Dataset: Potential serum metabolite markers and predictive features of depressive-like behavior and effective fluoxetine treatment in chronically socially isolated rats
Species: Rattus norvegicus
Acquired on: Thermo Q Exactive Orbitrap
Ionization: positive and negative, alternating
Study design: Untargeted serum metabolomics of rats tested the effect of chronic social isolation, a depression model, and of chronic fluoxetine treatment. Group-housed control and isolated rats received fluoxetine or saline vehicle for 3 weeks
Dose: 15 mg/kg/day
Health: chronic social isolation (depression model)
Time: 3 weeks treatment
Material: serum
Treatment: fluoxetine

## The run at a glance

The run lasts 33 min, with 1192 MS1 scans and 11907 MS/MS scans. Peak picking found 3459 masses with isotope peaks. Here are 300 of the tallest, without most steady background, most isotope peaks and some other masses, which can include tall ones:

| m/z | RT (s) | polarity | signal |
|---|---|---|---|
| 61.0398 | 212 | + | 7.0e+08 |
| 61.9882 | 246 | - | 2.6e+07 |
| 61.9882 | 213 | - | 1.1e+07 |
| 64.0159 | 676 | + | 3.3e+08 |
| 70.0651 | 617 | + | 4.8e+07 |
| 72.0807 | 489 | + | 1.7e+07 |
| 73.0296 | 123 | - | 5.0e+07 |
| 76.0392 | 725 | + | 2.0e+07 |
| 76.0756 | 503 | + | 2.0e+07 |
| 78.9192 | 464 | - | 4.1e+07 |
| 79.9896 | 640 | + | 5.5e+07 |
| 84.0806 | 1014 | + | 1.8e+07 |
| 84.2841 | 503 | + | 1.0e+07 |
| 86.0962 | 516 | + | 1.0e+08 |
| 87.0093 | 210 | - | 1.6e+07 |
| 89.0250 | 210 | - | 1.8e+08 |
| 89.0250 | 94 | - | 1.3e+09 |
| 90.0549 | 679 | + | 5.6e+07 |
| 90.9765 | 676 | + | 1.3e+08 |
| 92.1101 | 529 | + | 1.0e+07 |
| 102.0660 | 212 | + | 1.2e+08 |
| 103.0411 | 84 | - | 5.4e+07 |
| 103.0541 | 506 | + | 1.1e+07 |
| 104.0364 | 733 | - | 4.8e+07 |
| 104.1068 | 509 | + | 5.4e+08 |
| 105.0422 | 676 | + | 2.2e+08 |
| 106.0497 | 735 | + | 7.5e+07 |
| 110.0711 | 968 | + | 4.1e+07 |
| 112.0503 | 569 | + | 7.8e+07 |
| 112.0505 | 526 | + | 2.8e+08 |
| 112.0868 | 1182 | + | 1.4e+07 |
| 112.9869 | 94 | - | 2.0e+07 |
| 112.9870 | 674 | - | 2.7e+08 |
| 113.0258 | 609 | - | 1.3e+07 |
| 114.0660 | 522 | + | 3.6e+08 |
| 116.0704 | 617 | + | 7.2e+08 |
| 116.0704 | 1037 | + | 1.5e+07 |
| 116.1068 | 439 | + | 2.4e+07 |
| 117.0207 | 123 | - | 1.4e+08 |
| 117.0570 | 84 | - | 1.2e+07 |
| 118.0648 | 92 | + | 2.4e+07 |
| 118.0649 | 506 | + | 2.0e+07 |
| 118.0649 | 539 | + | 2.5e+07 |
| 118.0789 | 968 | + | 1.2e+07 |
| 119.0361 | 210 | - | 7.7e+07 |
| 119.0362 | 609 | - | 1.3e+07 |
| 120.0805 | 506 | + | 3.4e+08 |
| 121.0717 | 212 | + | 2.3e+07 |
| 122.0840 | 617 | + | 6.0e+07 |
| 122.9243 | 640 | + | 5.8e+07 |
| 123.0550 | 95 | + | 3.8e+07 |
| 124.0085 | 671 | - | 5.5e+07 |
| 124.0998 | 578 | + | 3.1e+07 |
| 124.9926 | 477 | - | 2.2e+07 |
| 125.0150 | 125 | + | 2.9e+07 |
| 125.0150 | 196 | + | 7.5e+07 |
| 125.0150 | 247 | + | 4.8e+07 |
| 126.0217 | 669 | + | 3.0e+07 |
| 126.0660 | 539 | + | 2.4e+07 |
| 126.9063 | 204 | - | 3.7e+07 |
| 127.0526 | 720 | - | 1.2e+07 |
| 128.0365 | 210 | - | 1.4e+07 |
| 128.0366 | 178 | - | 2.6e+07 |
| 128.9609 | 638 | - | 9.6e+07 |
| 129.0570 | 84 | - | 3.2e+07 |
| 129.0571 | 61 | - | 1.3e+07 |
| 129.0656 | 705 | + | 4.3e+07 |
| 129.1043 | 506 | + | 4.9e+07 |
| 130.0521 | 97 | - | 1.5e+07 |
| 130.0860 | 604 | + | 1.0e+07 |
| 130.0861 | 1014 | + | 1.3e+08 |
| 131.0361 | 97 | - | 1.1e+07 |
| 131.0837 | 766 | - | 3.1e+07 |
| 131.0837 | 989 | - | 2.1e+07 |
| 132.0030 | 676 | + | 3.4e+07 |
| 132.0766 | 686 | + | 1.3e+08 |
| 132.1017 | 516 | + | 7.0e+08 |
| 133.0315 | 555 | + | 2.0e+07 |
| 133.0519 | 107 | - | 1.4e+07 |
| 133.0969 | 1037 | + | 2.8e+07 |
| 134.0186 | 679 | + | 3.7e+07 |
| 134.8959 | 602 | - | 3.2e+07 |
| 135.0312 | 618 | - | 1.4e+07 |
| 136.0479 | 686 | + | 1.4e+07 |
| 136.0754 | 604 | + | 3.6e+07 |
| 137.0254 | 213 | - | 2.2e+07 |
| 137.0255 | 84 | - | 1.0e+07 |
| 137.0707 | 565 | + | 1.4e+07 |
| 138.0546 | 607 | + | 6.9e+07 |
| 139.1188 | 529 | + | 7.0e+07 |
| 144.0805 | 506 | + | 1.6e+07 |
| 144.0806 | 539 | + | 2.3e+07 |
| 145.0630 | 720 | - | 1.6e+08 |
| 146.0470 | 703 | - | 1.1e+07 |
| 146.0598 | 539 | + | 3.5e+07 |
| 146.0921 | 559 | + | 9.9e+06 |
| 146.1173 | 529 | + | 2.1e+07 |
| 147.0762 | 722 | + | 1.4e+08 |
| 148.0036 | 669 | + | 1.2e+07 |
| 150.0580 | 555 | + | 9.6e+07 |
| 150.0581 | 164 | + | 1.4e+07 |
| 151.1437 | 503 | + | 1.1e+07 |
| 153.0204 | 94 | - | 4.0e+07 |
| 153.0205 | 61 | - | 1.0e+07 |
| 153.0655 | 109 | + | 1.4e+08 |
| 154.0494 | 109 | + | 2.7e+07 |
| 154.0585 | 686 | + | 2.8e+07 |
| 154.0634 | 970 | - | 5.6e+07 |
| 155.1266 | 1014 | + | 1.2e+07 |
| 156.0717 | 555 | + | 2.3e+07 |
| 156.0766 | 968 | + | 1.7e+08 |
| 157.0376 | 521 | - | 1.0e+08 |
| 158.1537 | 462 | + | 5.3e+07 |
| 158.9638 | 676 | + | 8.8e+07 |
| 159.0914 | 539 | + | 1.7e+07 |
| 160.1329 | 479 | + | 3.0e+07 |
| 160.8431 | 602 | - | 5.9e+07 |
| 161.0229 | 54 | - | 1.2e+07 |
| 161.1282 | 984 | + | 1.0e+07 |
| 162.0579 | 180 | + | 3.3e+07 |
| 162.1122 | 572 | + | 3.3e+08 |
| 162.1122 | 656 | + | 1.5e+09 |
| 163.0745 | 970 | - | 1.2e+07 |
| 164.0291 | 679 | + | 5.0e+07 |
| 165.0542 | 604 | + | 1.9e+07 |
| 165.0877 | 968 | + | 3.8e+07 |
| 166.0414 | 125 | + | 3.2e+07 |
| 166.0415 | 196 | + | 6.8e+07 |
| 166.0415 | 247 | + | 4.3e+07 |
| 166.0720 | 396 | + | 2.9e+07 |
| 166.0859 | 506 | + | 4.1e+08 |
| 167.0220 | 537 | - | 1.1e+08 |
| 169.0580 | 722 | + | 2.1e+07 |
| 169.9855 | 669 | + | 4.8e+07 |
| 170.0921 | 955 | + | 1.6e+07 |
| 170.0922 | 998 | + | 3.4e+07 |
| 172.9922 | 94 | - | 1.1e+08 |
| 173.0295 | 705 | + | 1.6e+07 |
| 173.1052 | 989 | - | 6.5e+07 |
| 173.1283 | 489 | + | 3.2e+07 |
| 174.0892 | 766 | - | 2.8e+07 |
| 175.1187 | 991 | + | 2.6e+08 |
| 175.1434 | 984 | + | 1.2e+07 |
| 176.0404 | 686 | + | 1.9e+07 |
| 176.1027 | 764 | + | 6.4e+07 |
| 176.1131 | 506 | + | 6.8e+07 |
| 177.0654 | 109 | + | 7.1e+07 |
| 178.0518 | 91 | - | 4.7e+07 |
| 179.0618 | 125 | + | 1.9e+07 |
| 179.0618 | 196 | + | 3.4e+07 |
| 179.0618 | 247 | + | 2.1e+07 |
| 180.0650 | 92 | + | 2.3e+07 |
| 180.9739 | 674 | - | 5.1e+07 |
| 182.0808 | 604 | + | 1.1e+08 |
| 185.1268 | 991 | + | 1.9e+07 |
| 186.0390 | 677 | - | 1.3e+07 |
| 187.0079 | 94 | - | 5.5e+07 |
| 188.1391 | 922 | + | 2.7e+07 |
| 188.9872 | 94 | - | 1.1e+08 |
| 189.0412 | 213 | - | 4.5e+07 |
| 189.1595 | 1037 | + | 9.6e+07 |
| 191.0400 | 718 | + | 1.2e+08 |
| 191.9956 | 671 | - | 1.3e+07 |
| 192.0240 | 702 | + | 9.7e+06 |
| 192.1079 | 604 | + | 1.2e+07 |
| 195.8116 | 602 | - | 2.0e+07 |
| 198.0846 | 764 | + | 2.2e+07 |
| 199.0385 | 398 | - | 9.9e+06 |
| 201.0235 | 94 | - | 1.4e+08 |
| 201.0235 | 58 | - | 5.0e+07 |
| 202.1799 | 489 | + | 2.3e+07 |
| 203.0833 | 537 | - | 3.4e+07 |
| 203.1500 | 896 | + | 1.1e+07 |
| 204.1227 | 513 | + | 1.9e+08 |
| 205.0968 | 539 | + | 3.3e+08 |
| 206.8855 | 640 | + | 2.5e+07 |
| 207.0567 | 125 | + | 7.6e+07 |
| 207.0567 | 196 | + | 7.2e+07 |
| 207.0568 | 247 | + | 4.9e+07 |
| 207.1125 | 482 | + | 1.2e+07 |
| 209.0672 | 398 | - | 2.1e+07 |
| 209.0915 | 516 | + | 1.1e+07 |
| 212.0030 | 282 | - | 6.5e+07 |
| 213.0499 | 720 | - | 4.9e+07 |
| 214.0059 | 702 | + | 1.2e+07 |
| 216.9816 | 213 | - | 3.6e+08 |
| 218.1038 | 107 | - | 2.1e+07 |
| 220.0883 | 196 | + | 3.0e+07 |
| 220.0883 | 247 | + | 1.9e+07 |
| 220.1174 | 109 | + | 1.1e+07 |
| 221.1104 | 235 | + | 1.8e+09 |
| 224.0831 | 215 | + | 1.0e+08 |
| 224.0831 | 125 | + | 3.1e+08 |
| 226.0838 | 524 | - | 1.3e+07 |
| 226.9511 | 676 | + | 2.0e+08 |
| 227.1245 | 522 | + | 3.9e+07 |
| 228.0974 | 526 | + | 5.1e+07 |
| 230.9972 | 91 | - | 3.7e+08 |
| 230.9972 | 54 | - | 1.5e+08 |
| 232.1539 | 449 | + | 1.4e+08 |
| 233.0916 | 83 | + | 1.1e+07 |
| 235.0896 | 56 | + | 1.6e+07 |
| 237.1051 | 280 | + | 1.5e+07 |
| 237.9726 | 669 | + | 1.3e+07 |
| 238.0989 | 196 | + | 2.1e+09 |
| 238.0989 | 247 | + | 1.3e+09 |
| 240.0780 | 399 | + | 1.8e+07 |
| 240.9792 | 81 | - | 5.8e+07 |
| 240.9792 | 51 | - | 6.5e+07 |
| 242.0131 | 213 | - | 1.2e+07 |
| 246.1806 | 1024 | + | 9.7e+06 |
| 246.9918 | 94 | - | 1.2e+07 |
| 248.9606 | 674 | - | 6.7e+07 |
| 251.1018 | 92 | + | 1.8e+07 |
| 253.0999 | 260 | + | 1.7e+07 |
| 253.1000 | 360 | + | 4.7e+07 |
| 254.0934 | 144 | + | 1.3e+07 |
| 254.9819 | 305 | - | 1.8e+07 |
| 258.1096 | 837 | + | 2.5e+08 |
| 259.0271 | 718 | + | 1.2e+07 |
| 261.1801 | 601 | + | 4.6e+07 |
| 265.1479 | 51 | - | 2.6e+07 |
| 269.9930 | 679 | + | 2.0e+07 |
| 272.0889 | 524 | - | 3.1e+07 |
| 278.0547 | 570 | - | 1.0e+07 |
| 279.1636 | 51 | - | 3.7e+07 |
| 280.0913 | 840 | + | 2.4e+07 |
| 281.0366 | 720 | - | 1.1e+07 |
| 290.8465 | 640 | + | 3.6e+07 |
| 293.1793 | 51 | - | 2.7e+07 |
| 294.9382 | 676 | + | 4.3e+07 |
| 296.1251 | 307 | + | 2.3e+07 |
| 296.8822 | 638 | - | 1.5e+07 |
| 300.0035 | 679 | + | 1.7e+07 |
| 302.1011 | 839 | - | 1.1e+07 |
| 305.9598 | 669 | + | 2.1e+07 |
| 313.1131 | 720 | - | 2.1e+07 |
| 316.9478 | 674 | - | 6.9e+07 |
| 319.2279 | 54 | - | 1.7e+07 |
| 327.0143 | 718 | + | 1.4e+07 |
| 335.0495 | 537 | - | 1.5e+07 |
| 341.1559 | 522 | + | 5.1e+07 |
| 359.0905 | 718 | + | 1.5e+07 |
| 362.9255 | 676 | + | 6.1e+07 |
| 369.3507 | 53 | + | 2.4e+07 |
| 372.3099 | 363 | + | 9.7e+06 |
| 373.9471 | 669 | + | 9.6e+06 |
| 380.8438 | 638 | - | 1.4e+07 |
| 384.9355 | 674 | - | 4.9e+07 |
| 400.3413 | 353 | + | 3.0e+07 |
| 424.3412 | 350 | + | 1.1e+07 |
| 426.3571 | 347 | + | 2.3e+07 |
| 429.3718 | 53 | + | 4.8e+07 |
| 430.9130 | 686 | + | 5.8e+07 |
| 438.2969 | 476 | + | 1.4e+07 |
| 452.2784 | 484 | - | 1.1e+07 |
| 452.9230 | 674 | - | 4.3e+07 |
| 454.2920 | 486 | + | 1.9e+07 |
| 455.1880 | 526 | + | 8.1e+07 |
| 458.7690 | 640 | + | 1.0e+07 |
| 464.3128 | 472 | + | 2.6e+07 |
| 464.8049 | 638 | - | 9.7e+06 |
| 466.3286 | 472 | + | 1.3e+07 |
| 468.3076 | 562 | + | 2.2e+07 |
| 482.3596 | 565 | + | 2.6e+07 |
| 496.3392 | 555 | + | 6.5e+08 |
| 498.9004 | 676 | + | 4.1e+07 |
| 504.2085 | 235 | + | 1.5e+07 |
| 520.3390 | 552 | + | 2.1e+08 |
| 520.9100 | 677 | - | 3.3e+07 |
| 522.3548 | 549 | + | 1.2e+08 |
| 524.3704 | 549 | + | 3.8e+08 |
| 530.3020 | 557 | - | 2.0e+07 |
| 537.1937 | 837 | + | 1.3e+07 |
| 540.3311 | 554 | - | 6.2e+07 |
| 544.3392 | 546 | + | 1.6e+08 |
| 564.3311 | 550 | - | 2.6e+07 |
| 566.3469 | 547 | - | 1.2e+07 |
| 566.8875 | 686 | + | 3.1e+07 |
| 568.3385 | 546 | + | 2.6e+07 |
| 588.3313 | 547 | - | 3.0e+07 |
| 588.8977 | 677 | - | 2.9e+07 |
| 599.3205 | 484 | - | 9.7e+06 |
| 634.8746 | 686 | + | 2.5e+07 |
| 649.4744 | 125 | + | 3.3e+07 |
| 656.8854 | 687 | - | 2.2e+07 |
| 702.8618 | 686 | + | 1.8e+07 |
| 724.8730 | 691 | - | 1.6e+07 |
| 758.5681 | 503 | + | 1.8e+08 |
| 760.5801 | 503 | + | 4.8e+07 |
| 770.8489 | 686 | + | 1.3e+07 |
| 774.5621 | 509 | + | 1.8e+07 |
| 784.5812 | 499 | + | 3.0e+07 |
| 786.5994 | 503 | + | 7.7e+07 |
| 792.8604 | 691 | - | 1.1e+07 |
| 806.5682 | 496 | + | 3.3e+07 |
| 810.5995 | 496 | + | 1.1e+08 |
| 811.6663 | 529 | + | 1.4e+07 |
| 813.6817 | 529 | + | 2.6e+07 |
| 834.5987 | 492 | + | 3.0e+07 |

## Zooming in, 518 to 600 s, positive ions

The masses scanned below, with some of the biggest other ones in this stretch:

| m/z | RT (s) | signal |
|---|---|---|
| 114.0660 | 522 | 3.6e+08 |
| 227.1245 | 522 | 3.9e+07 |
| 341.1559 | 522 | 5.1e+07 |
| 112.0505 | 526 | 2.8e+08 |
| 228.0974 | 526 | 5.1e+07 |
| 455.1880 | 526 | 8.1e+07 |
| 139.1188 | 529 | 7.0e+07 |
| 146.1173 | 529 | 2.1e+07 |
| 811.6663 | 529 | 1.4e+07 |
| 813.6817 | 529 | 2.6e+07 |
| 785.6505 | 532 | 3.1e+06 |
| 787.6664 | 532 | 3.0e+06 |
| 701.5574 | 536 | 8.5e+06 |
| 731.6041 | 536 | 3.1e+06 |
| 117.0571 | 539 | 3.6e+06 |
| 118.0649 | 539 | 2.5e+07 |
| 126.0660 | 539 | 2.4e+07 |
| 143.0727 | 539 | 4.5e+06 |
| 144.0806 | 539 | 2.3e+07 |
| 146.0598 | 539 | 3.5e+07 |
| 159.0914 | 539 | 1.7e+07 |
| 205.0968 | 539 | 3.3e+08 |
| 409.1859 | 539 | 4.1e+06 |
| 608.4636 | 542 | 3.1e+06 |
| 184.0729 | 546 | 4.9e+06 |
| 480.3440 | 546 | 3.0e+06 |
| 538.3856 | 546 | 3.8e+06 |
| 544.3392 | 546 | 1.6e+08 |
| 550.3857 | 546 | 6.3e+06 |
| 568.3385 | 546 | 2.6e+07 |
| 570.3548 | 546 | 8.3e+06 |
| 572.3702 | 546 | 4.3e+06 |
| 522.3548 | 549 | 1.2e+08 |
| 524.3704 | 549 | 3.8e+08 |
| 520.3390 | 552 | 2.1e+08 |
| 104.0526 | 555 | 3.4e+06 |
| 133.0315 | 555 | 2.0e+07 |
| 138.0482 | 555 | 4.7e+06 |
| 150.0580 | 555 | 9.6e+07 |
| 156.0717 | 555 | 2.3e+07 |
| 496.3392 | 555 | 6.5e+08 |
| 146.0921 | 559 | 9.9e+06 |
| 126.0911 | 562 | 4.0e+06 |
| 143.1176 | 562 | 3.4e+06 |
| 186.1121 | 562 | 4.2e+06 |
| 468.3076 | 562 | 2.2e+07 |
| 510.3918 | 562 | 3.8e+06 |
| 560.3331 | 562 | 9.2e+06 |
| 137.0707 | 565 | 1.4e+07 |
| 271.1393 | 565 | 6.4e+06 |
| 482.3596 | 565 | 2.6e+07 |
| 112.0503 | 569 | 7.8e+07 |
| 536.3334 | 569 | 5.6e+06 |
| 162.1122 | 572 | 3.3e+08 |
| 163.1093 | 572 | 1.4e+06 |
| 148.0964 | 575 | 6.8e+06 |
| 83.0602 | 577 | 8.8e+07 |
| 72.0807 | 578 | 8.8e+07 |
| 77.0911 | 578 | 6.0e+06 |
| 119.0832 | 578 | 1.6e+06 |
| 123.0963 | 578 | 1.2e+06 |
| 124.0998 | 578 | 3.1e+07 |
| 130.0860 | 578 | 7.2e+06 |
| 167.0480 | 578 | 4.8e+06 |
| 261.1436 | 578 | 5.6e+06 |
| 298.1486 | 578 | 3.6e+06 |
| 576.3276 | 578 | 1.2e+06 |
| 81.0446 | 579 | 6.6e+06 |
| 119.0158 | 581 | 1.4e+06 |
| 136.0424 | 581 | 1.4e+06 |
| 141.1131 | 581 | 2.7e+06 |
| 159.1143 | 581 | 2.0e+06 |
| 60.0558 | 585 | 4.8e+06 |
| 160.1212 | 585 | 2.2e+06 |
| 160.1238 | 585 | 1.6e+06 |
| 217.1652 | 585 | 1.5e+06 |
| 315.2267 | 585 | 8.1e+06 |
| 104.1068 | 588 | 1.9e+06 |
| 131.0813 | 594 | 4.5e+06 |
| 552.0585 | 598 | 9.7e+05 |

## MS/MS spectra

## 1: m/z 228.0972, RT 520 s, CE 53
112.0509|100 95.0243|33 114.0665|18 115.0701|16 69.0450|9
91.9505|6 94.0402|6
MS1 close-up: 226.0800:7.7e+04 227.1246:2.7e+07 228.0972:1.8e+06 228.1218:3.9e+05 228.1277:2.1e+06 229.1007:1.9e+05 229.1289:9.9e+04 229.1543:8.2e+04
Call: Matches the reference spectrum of Deoxycytidine. Formula C9H13N3O4, ion [M+H]+, structure N=c1ccn(C2CC(O)C(CO)O2)c(O)n1.
Peaks: 69.0450: C3H5N2+; 94.0402: C4H4N3+; 95.0243: C4H3N2O+; 112.0509: C4H6N3O+

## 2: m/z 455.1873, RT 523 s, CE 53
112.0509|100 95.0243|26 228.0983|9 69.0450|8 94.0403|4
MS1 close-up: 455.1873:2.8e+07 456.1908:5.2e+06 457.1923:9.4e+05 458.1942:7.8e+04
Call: Comes out with scan 1, and together they fit one molecule, C9H13N3O4, as [M+H]+ there and [2M+H]+ here. That would make the ion C18H27N6O8+.
Peaks: 69.0450: C3H5N2+; 94.0403: C4H4N3+; 95.0243: C4H3N2O+; 112.0509: C4H6N3O+; 228.0983: C9H14N3O4+

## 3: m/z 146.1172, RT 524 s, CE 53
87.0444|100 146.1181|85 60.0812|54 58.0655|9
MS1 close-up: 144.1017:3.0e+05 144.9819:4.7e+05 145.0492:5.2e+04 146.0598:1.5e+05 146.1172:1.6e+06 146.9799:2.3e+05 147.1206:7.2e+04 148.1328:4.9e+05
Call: Ion formula C7H16NO2+; adduct and structure open. (p = 1.00).
Peaks: 58.0655: C3H8N+ (loss of C4H8O2); 60.0812: C3H10N+ (loss of C4H6O2); 87.0444: C4H7O2+ (loss of C3H9N); 146.1181: C7H16NO2+ precursor

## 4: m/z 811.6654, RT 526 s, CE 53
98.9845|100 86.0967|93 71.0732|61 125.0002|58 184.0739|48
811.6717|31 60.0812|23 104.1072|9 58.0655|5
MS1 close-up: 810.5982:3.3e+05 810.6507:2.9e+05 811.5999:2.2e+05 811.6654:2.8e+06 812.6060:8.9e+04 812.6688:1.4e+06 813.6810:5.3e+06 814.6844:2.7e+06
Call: A weak lead: SM 42:3;O2, C47H92N2O6P, [M]+. (p = 0.53).
Peaks: 58.0655: C3H8N+; 60.0812: C3H10N+; 86.0967: C5H12N+; 98.9845: H4O4P+; 104.1072: C5H14NO+; 125.0002: C2H6O4P+; 184.0739: C5H15NO4P+; 811.6717: C47H92N2O6P+ precursor

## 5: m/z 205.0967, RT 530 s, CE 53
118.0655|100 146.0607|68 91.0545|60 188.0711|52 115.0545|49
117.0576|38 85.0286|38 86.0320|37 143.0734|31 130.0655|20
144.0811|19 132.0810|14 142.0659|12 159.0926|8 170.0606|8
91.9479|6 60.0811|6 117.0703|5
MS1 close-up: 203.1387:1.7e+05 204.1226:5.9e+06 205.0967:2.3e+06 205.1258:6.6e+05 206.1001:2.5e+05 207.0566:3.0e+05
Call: Tryptophan, C11H12N2O2, [M+H]+, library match (level 2). SMILES NC(Cc1c[nH]c2ccccc12)C(=O)O.
Peaks: 91.0545: C7H7+; 115.0545: C9H7+ (loss of C2H6N2O2); 117.0576: C8H7N+•; 117.0703: C9H9+ (loss of C2H4N2O2); 118.0655: C8H8N+ (loss of C3H5NO2); 130.0655: C9H8N+ indolylmethyl (quinolinium); 132.0810: C9H10N+ (loss of C2H3NO2); 142.0659: C10H8N+ (loss of CH5NO2); 143.0734: C10H9N+•; 144.0811: C10H10N+ (loss of CH3NO2); 146.0607: C9H8NO+ (loss of C2H5NO); 159.0926: C10H11N2+ tryptophan immonium; 170.0606: C11H8NO+ (loss of H2O + NH3); 188.0711: C11H10NO2+ (loss of NH3)

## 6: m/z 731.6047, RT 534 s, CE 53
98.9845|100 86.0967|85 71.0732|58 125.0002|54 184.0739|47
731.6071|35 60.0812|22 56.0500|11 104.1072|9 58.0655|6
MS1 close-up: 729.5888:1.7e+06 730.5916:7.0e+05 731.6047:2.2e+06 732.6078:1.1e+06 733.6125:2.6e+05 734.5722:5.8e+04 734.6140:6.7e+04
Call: [M]+ of SM 36:1;O2, C41H84N2O6P. (p = 0.95).
Peaks: 56.0500: C3H6N+; 58.0655: C3H8N+; 60.0812: C3H10N+; 86.0967: C5H12N+; 98.9845: H4O4P+; 104.1072: C5H14NO+; 125.0002: C2H6O4P+; 184.0739: C5H15NO4P+; 731.6071: C41H84N2O6P+ precursor

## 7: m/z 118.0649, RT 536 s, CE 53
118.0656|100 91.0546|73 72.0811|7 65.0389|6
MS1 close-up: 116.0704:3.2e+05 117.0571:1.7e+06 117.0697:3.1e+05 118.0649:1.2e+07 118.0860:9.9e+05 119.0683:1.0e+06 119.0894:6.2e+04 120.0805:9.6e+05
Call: Appears at about the same time as scan 5, whose fragments include this mass, so it may be a piece formed before the scan. From this scan alone: Ion formula C8H8N+; adduct and structure open. Possibly formed in the source. (p = 1.00).
Peaks: 65.0389: C5H5+ (loss of C3H3N); 91.0546: C7H7+ (loss of HCN); 118.0656: C8H8N+ precursor

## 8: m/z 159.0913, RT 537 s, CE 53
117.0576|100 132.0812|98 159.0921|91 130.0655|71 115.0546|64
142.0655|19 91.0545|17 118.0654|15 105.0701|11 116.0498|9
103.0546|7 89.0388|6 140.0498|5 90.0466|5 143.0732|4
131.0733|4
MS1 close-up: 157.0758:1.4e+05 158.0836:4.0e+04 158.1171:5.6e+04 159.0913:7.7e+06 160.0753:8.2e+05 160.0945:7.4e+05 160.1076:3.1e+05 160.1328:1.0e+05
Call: Likely formula C10H10N2 ([M+H]+, ion C10H11N2+). (p = 0.94). Likely class: Indoles and derivatives.
Candidates for C10H10N2 [M+H]+, with the chance of each: 1,2,3,4-tetrahydropyrrolo[2,3-b]indole, c1ccc2c3c([nH]c2c1)NCC3 0.39; 3-(aziridin-2-yl)-1H-indole, c1ccc2c(C3CN3)c[nH]c2c1 0.10; 2-(1H-indol-3-yl)ethanimine, N=CCc1c[nH]c2ccccc12 0.06; not listed 0.45
Peaks: 89.0388: C7H5+ (loss of C3H6N2); 91.0545: C7H7+ (loss of C3H4N2); 103.0546: C8H7+ (loss of C2H4N2); 105.0701: C8H9+ (loss of C2H2N2); 115.0546: C9H7+ (loss of CH4N2); 116.0498: C8H6N+ (loss of C2H5N); 117.0576: C8H7N+•; 118.0654: C8H8N+ (loss of C2H3N); 130.0655: C9H8N+ (loss of CH3N); 132.0812: C9H10N+ (loss of HCN); 142.0655: C10H8N+ (loss of NH3); 159.0921: C10H11N2+ precursor

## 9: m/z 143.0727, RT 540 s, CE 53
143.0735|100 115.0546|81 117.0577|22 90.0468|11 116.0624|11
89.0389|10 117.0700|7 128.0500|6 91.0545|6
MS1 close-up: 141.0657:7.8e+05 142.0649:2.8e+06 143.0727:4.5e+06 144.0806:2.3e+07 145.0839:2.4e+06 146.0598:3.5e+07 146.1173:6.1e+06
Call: Appears at about the same time as scan 5, whose fragments include this mass, so it may be a piece broken off in the ion source. Without that clue: The ion is best explained as C5H8FN4+.
Peaks: 116.0624: C4H7FN3+ (loss of HCN); 143.0735: C5H8FN4+ precursor

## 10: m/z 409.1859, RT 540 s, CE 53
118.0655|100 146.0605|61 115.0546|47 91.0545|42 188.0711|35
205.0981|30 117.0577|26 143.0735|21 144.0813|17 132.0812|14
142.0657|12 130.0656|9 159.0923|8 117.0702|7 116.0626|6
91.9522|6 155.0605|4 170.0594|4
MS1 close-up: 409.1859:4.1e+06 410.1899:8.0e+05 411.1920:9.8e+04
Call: Appears at about the same time as scan 5, and the two masses fit one molecule, C11H12N2O2, as [M+H]+ there and [2M+H]+ here. So this ion is probably C22H25N4O4+.
Peaks: 91.0545: C7H7+; 115.0546: C9H7+; 117.0577: C8H7N+•; 117.0702: C9H9+; 118.0655: C8H8N+; 130.0656: C9H8N+; 132.0812: C9H10N+; 142.0657: C10H8N+; 143.0735: C10H9N+•; 144.0813: C10H10N+; 146.0605: C9H8NO+; 155.0605: C10H7N2+; 159.0923: C10H11N2+; 188.0711: C11H10NO2+; 205.0981: C11H13N2O2+

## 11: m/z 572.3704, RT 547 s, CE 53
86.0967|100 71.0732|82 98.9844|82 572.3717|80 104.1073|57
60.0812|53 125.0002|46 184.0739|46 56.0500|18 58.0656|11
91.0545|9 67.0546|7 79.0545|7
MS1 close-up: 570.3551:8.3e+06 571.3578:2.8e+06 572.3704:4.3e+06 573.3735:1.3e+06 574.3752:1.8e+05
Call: Ion formula C30H55NO7P+; adduct and structure open. (p = 0.98). Likely class: Glycerophospholipids.
Peaks: 56.0500: C3H6N+; 58.0656: C3H8N+; 60.0812: C3H10N+; 67.0546: C5H7+; 79.0545: C6H7+; 86.0967: C5H12N+; 91.0545: C7H7+; 98.9844: H4O4P+; 104.1073: C5H14NO+; 125.0002: C2H6O4P+; 184.0739: C5H15NO4P+; 572.3717: C30H55NO7P+ precursor

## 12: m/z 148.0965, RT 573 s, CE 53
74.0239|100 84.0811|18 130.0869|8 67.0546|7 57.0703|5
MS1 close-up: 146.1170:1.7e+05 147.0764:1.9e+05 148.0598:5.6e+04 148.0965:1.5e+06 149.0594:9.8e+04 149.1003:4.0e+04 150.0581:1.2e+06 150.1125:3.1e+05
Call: Level 2: Hydroxyisoleucine | C6H13NO3 | [M+H]+ | CC(O)C(C)C(N)C(=O)O.
Peaks: 57.0703: C4H9+ (loss of C2H5NO3); 67.0546: C5H7+; 74.0239: C2H4NO2+ (loss of C4H10O); 84.0811: C5H10N+ (loss of CH2O2 + H2O); 130.0869: C6H12NO2+ (loss of H2O)

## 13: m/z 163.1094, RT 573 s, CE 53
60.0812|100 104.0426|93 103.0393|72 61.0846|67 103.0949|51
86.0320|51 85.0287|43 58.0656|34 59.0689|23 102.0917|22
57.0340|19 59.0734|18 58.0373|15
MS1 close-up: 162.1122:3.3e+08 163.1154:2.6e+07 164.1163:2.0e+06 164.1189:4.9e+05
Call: Formula: undetermined. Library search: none. The spectrum may be mixed.

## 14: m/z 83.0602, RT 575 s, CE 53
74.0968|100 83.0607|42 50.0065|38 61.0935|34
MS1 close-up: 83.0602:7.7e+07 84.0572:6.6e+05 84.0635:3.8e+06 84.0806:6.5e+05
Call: Best ion formula, uncertain: C4H7N2+. Much of the strong signal is not assigned to this ion.

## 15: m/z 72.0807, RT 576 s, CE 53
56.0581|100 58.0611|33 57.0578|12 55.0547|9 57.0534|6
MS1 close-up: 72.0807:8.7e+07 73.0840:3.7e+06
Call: Ion formula C4H10N+; adduct and structure open. Possibly formed in the source. Much of the strong signal is not assigned to this ion.

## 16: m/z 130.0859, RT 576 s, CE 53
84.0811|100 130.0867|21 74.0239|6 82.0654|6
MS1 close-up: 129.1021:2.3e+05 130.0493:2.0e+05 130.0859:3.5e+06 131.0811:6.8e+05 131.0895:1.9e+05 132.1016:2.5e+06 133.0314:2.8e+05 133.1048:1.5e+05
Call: Appears at about the same time as scan 12, and together they fit one molecule, C6H13NO3, as [M+H]+ there and [M+H-H2O]+ here. The ion is then C6H12NO2+.
Candidates for C6H11NO2 [M+H]+, with the chance of each: Pipecolic acid, O=C(O)C1CCCCN1 0.10; not listed 0.90
Peaks: 74.0239: C2H4NO2+ (loss of C4H8); 82.0654: C5H8N+ (loss of CH4O2); 84.0811: C5H10N+ (loss of CH2O2); 130.0867: C6H12NO2+ precursor

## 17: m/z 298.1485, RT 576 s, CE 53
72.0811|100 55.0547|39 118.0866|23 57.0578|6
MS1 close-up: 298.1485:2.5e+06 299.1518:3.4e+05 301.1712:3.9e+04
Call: Losses from the precursor: C6H12O6 to 118.0866. Candidate ion formulas, none certain: C11H24NO8+, score 0.69. Assuming C11H24NO8+: peaks explained: 118.0866 C5H12NO2+, 72.0811 C4H10N+, 55.0547 C4H7+. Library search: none.

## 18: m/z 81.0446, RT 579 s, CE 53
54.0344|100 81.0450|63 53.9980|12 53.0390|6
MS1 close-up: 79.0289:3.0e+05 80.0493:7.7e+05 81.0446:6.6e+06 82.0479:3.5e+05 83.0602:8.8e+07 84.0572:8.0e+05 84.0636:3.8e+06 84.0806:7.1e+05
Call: Likely formula C4H4N2 ([M+H]+, ion C4H5N2+). (p = 0.90).
Candidates, with the chance of each: Pyrimidine, c1cncnc1 as [M+H]+ 0.18; 1H-imidazol-5-ylmethanol, OCc1cnc[nH]1 as [M+H-H2O]+ 0.07; Pyrazine, c1cnccn1 as [M+H]+ 0.03; not listed 0.72
Peaks: 54.0344: C3H4N+ (loss of HCN); 81.0450: C4H5N2+ precursor

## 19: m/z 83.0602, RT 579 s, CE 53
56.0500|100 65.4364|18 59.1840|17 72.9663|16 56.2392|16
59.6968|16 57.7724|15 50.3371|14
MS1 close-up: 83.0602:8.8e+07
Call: Ion formula C4H7N2+; adduct and structure open. A better scan would help confirm this.

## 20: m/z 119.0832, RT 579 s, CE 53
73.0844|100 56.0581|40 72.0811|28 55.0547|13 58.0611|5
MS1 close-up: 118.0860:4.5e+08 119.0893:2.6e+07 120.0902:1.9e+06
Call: Formula: undetermined. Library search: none. The spectrum may be mixed.

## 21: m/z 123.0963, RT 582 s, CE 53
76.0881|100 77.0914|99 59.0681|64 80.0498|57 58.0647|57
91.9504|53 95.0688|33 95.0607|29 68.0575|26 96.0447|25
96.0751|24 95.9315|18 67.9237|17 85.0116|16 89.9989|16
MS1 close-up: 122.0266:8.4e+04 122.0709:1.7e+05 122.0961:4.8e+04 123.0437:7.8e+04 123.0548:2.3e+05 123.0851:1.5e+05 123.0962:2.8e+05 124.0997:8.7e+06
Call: Losses from the precursor: CH2O2 to 77.0914. Formula: undetermined. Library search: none. The spectrum may be mixed.

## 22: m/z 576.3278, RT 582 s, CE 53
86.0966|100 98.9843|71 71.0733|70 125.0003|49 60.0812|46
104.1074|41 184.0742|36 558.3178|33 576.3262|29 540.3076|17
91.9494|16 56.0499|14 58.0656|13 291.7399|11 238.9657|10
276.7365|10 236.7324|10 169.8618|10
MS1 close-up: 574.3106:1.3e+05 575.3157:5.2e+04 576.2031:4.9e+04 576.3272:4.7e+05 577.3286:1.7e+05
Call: Candidate ion formulas, none certain: C26H52NNaO9P+, score 0.56. Top candidate: [M+Na]+ of C26H52NO9P. Assuming C26H52NNaO9P+: assigned ions: 558.3178 C26H50NNaO8P+, 104.1074 C5H14NO+, 86.0966 C5H12N+, 60.0812 C3H10N+, 58.0656 C3H8N+, 56.0499 C3H6N+. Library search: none.

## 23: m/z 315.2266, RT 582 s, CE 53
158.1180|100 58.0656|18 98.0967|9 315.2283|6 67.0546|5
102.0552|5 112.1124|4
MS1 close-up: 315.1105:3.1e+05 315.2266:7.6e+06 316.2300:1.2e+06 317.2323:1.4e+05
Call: Possibly a dimer of the ion at 158.1180. Candidate ion formulas, none certain: C16H31N2O4+, score 0.75. Top candidate: [M+H]+ of C16H30N2O4. Assuming C16H31N2O4+: assigned ions: 158.1180 C8H16NO2+, 112.1124 C7H14N+, 102.0552 C4H8NO2+, 98.0967 C6H12N+, 67.0546 C5H7+, 58.0656 C3H8N+. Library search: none.

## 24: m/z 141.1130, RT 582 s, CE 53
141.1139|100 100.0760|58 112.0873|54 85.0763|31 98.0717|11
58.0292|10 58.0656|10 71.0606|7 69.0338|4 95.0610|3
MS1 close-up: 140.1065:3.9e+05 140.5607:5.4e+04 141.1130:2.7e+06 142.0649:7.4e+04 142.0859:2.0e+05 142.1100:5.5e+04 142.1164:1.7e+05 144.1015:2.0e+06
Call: Ion formula C6H13N4+; adduct and structure open. (p = 0.99). Likely class: Diazinanes.
Peaks: 58.0656: C3H8N+ (loss of C3H5N3); 71.0606: C3H7N2+ (loss of C3H6N2); 85.0763: C4H9N2+ (loss of C2H4N2); 95.0610: C5H7N2+ (loss of CH6N2); 98.0717: C4H8N3+ (loss of C2H5N); 112.0873: C5H10N3+ (loss of CH3N); 141.1139: C6H13N4+ precursor

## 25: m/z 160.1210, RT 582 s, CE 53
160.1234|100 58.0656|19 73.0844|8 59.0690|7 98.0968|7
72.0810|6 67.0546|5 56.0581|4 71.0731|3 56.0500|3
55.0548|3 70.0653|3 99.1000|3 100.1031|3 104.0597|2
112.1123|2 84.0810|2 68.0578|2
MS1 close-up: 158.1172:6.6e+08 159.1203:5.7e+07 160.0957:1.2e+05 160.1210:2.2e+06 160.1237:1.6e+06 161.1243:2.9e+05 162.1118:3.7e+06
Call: Losses from the precursor: C4H8 to 104.0597. Formula: undetermined. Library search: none.

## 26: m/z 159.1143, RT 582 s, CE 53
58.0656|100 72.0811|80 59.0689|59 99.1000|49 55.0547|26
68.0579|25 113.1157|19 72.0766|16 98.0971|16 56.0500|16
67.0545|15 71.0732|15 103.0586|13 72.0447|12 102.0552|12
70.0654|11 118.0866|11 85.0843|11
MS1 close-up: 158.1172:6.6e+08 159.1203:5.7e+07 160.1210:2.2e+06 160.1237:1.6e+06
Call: Formula: undetermined. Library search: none. The spectrum may be mixed.

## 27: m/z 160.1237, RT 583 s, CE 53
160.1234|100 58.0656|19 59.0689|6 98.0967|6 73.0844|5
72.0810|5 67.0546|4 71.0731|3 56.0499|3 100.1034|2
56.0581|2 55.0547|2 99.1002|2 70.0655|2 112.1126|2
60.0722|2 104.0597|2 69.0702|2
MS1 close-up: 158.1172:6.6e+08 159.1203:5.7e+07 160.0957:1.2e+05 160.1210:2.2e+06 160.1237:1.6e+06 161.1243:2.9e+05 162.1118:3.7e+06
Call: Losses from the precursor: C2H4O2 to 100.1034. Formula: undetermined. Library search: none.

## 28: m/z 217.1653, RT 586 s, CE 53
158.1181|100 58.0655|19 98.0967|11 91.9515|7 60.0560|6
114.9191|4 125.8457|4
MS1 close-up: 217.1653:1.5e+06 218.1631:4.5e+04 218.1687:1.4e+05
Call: Best ion formula, uncertain: C9H21N4O2+. (p = 0.50).
Candidates for C9H20N4O2 [M+H]+, with the chance of each: COC(=O)C(CCCN=C(N)N)N(C)C 0.09; 6-(diaminomethylideneamino)-2-(dimethylamino)hexanoic acid, CN(C)C(CCCCN=C(N)N)C(=O)O 0.04; not listed 0.87
Peaks: 58.0655: C3H8N+; 98.0967: C6H12N+; 158.1181: C8H16NO2+ (loss of CH5N3)

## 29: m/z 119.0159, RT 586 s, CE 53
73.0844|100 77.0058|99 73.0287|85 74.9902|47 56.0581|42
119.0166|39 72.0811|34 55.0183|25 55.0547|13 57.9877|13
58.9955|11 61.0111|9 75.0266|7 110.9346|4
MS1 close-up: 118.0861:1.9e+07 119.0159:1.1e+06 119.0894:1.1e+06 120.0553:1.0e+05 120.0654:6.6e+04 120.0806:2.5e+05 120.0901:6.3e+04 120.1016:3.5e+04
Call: Ion formula C4H7O2S+; adduct and structure open. This ion alone may not settle the call. (p = 0.94) The spectrum may be mixed.
Peaks: 55.0183: C3H3O+ (loss of CH4OS); 55.0547: C4H7+ (loss of O2S); 58.9955: C2H3S+ (loss of C2H4O2); 61.0111: C2H5S+ (loss of C2H2O2); 73.0287: C3H5O2+ (loss of CH2S); 74.9902: C2H3OS+ (loss of C2H4O); 75.0266: C3H7S+ (loss of CO2); 77.0058: C2H5OS+ (loss of C2H2O); 119.0166: C4H7O2S+ precursor

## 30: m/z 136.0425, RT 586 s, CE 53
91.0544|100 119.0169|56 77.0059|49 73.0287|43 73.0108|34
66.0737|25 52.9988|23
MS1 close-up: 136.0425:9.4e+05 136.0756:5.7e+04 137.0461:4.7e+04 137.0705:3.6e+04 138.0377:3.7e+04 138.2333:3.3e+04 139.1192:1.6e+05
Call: Ion formula C4H10NO2S+; adduct and structure open. (p = 1.00).
Peaks: 73.0108: C3H5S+ (loss of CH5NO2); 73.0287: C3H5O2+ (loss of CH5NS); 77.0059: C2H5OS+ (loss of C2H5NO); 119.0169: C4H7O2S+ (loss of NH3)

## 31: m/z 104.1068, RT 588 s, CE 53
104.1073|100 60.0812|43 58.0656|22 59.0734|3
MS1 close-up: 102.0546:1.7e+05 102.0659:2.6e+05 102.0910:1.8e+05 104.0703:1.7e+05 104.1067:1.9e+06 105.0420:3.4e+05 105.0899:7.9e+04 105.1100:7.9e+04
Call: [M]+ of C5H14NO; a weak lead is Choline, C[N+](C)(C)CCO or something close to it. (p = 0.62). Likely class: Organonitrogen compounds.
Candidates for C5H14NO [M]+, with the chance of each: Choline, C[N+](C)(C)CCO 0.47; not listed 0.53
Peaks: 58.0656: C3H8N+ (loss of C2H6O); 60.0812: C3H10N+ (loss of C2H4O); 104.1073: C5H14NO+ precursor

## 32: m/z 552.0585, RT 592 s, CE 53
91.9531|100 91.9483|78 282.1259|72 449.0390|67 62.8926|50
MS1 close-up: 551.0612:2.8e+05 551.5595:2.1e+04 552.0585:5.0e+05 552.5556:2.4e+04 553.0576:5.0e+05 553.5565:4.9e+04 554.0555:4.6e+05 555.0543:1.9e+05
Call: Likely inorganic or metal-containing ion. (p = 0.65)

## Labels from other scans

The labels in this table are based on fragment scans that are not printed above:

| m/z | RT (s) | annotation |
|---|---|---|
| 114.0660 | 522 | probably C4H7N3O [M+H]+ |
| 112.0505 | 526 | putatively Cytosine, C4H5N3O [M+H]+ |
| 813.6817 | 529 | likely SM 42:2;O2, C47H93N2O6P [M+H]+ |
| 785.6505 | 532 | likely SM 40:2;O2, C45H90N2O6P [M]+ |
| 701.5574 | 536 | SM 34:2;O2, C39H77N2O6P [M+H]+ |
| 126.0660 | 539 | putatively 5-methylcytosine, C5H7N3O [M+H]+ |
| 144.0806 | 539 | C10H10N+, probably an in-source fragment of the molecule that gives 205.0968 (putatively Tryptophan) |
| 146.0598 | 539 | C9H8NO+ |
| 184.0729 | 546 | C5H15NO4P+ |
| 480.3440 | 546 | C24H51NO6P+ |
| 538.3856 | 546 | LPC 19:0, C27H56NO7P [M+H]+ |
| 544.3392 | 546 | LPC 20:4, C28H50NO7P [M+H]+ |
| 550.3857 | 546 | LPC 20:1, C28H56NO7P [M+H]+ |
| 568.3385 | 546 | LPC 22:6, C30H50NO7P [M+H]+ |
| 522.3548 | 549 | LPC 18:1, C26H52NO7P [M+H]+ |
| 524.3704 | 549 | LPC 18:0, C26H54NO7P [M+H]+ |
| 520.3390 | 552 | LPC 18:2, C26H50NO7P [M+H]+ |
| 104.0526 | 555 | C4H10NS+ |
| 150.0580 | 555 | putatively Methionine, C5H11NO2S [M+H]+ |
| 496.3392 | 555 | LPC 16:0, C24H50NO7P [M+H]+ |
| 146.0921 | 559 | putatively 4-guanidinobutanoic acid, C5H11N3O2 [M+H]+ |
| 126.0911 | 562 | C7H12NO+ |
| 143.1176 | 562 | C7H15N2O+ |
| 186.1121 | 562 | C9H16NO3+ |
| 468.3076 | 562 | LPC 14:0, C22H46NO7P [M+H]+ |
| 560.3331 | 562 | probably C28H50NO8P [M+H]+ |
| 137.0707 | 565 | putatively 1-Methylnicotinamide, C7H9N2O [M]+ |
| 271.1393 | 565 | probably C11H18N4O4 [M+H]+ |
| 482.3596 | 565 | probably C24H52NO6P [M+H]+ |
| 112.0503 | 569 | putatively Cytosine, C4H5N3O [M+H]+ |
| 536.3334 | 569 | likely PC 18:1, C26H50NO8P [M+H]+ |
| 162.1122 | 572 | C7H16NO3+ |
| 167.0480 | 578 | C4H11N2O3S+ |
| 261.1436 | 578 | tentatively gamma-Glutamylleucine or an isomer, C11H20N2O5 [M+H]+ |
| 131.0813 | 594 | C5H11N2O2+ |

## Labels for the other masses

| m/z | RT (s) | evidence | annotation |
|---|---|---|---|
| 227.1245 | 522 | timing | probably [2M+H]+ of the molecule that gives 114.0660 (C4H7N3O) |
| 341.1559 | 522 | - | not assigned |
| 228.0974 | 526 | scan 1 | putatively Deoxycytidine, C9H13N3O4 [M+H]+ |
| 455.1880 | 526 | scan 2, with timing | probably [2M+H]+ of the molecule that gives 228.0974 (putatively Deoxycytidine) |
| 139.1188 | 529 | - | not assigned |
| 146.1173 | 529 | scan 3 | C7H16NO2+ |
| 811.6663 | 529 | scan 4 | tentatively SM 42:3;O2, C47H92N2O6P [M]+ |
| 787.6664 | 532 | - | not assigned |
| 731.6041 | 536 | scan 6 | SM 36:1;O2, C41H84N2O6P [M]+ |
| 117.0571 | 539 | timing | probably an in-source fragment of the molecule that gives 205.0968 (putatively Tryptophan) |
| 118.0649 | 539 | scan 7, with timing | C8H8N+, probably an in-source fragment of the molecule that gives 205.0968 (putatively Tryptophan) |
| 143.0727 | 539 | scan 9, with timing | C5H8FN4+, probably an in-source fragment of the molecule that gives 205.0968 (putatively Tryptophan) |
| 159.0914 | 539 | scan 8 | probably C10H10N2 [M+H]+ |
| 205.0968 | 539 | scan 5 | putatively Tryptophan, C11H12N2O2 [M+H]+ |
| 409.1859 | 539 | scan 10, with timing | probably [2M+H]+ of the molecule that gives 205.0968 (putatively Tryptophan) |
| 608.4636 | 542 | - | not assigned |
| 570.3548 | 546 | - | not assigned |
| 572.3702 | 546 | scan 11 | C30H55NO7P+ |
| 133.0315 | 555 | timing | probably [M+H-NH3]+ of the molecule that gives 150.0580 (putatively Methionine) |
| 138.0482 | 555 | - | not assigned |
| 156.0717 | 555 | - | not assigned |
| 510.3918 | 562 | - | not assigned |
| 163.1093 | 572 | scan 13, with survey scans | probably an isotope peak of 162.1122 |
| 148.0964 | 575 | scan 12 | putatively Hydroxyisoleucine, C6H13NO3 [M+H]+ |
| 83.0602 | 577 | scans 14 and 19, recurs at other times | tentatively C4H7N2+ (the spectrum may be mixed) (perhaps background, or a peak's tail) |
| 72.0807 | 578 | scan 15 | probably C4H10N+ (the spectrum may be mixed) |
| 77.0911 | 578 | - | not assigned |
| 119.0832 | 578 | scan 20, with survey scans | probably an isotope peak of 118.0860 |
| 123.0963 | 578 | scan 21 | not assigned |
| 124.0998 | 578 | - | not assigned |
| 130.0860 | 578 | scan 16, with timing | probably [M+H-H2O]+ of the molecule that gives 148.0964 (putatively Hydroxyisoleucine) |
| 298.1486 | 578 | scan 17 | not assigned |
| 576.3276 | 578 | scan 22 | not assigned |
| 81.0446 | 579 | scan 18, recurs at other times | probably C4H4N2 [M+H]+ (perhaps background, or a peak's tail) |
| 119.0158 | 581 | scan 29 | probably C4H7O2S+ (the spectrum may be mixed) |
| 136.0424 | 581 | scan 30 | C4H10NO2S+ |
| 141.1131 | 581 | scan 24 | C6H13N4+ |
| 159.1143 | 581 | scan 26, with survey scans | probably an isotope peak of 158.1173 |
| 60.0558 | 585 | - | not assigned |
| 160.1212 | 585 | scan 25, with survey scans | probably an isotope peak of 158.1173 |
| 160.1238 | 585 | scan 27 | not assigned |
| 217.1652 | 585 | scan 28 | tentatively C9H21N4O2+ |
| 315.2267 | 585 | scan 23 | not assigned |
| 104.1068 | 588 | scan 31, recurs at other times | tentatively Choline or an isomer, C5H14NO [M]+ (perhaps background, or a peak's tail) |
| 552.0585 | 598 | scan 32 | probably an inorganic or metal-containing ion |

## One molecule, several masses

- At 522 s, 2 masses probably come from one molecule, C4H7N3O: 114.0660 [M+H]+ and 227.1245 [2M+H]+.
- At 526 s, 2 masses probably come from one molecule, putatively Deoxycytidine (C9H13N3O4): 228.0974 [M+H]+ and 455.1880 [2M+H]+.
- At 539 s, 6 masses probably come from one molecule, putatively Tryptophan (C11H12N2O2): 205.0968 [M+H]+, 409.1859 [2M+H]+, 117.0571 fragment, 118.0649 fragment, 143.0727 fragment and 144.0806 fragment.
- At 555 s, 2 masses probably come from one molecule, putatively Methionine (C5H11NO2S): 150.0580 [M+H]+ and 133.0315 [M+H-NH3]+.
- At 575 s, 2 masses probably come from one molecule, putatively Hydroxyisoleucine (C6H13NO3): 148.0964 [M+H]+ and 130.0860 [M+H-H2O]+.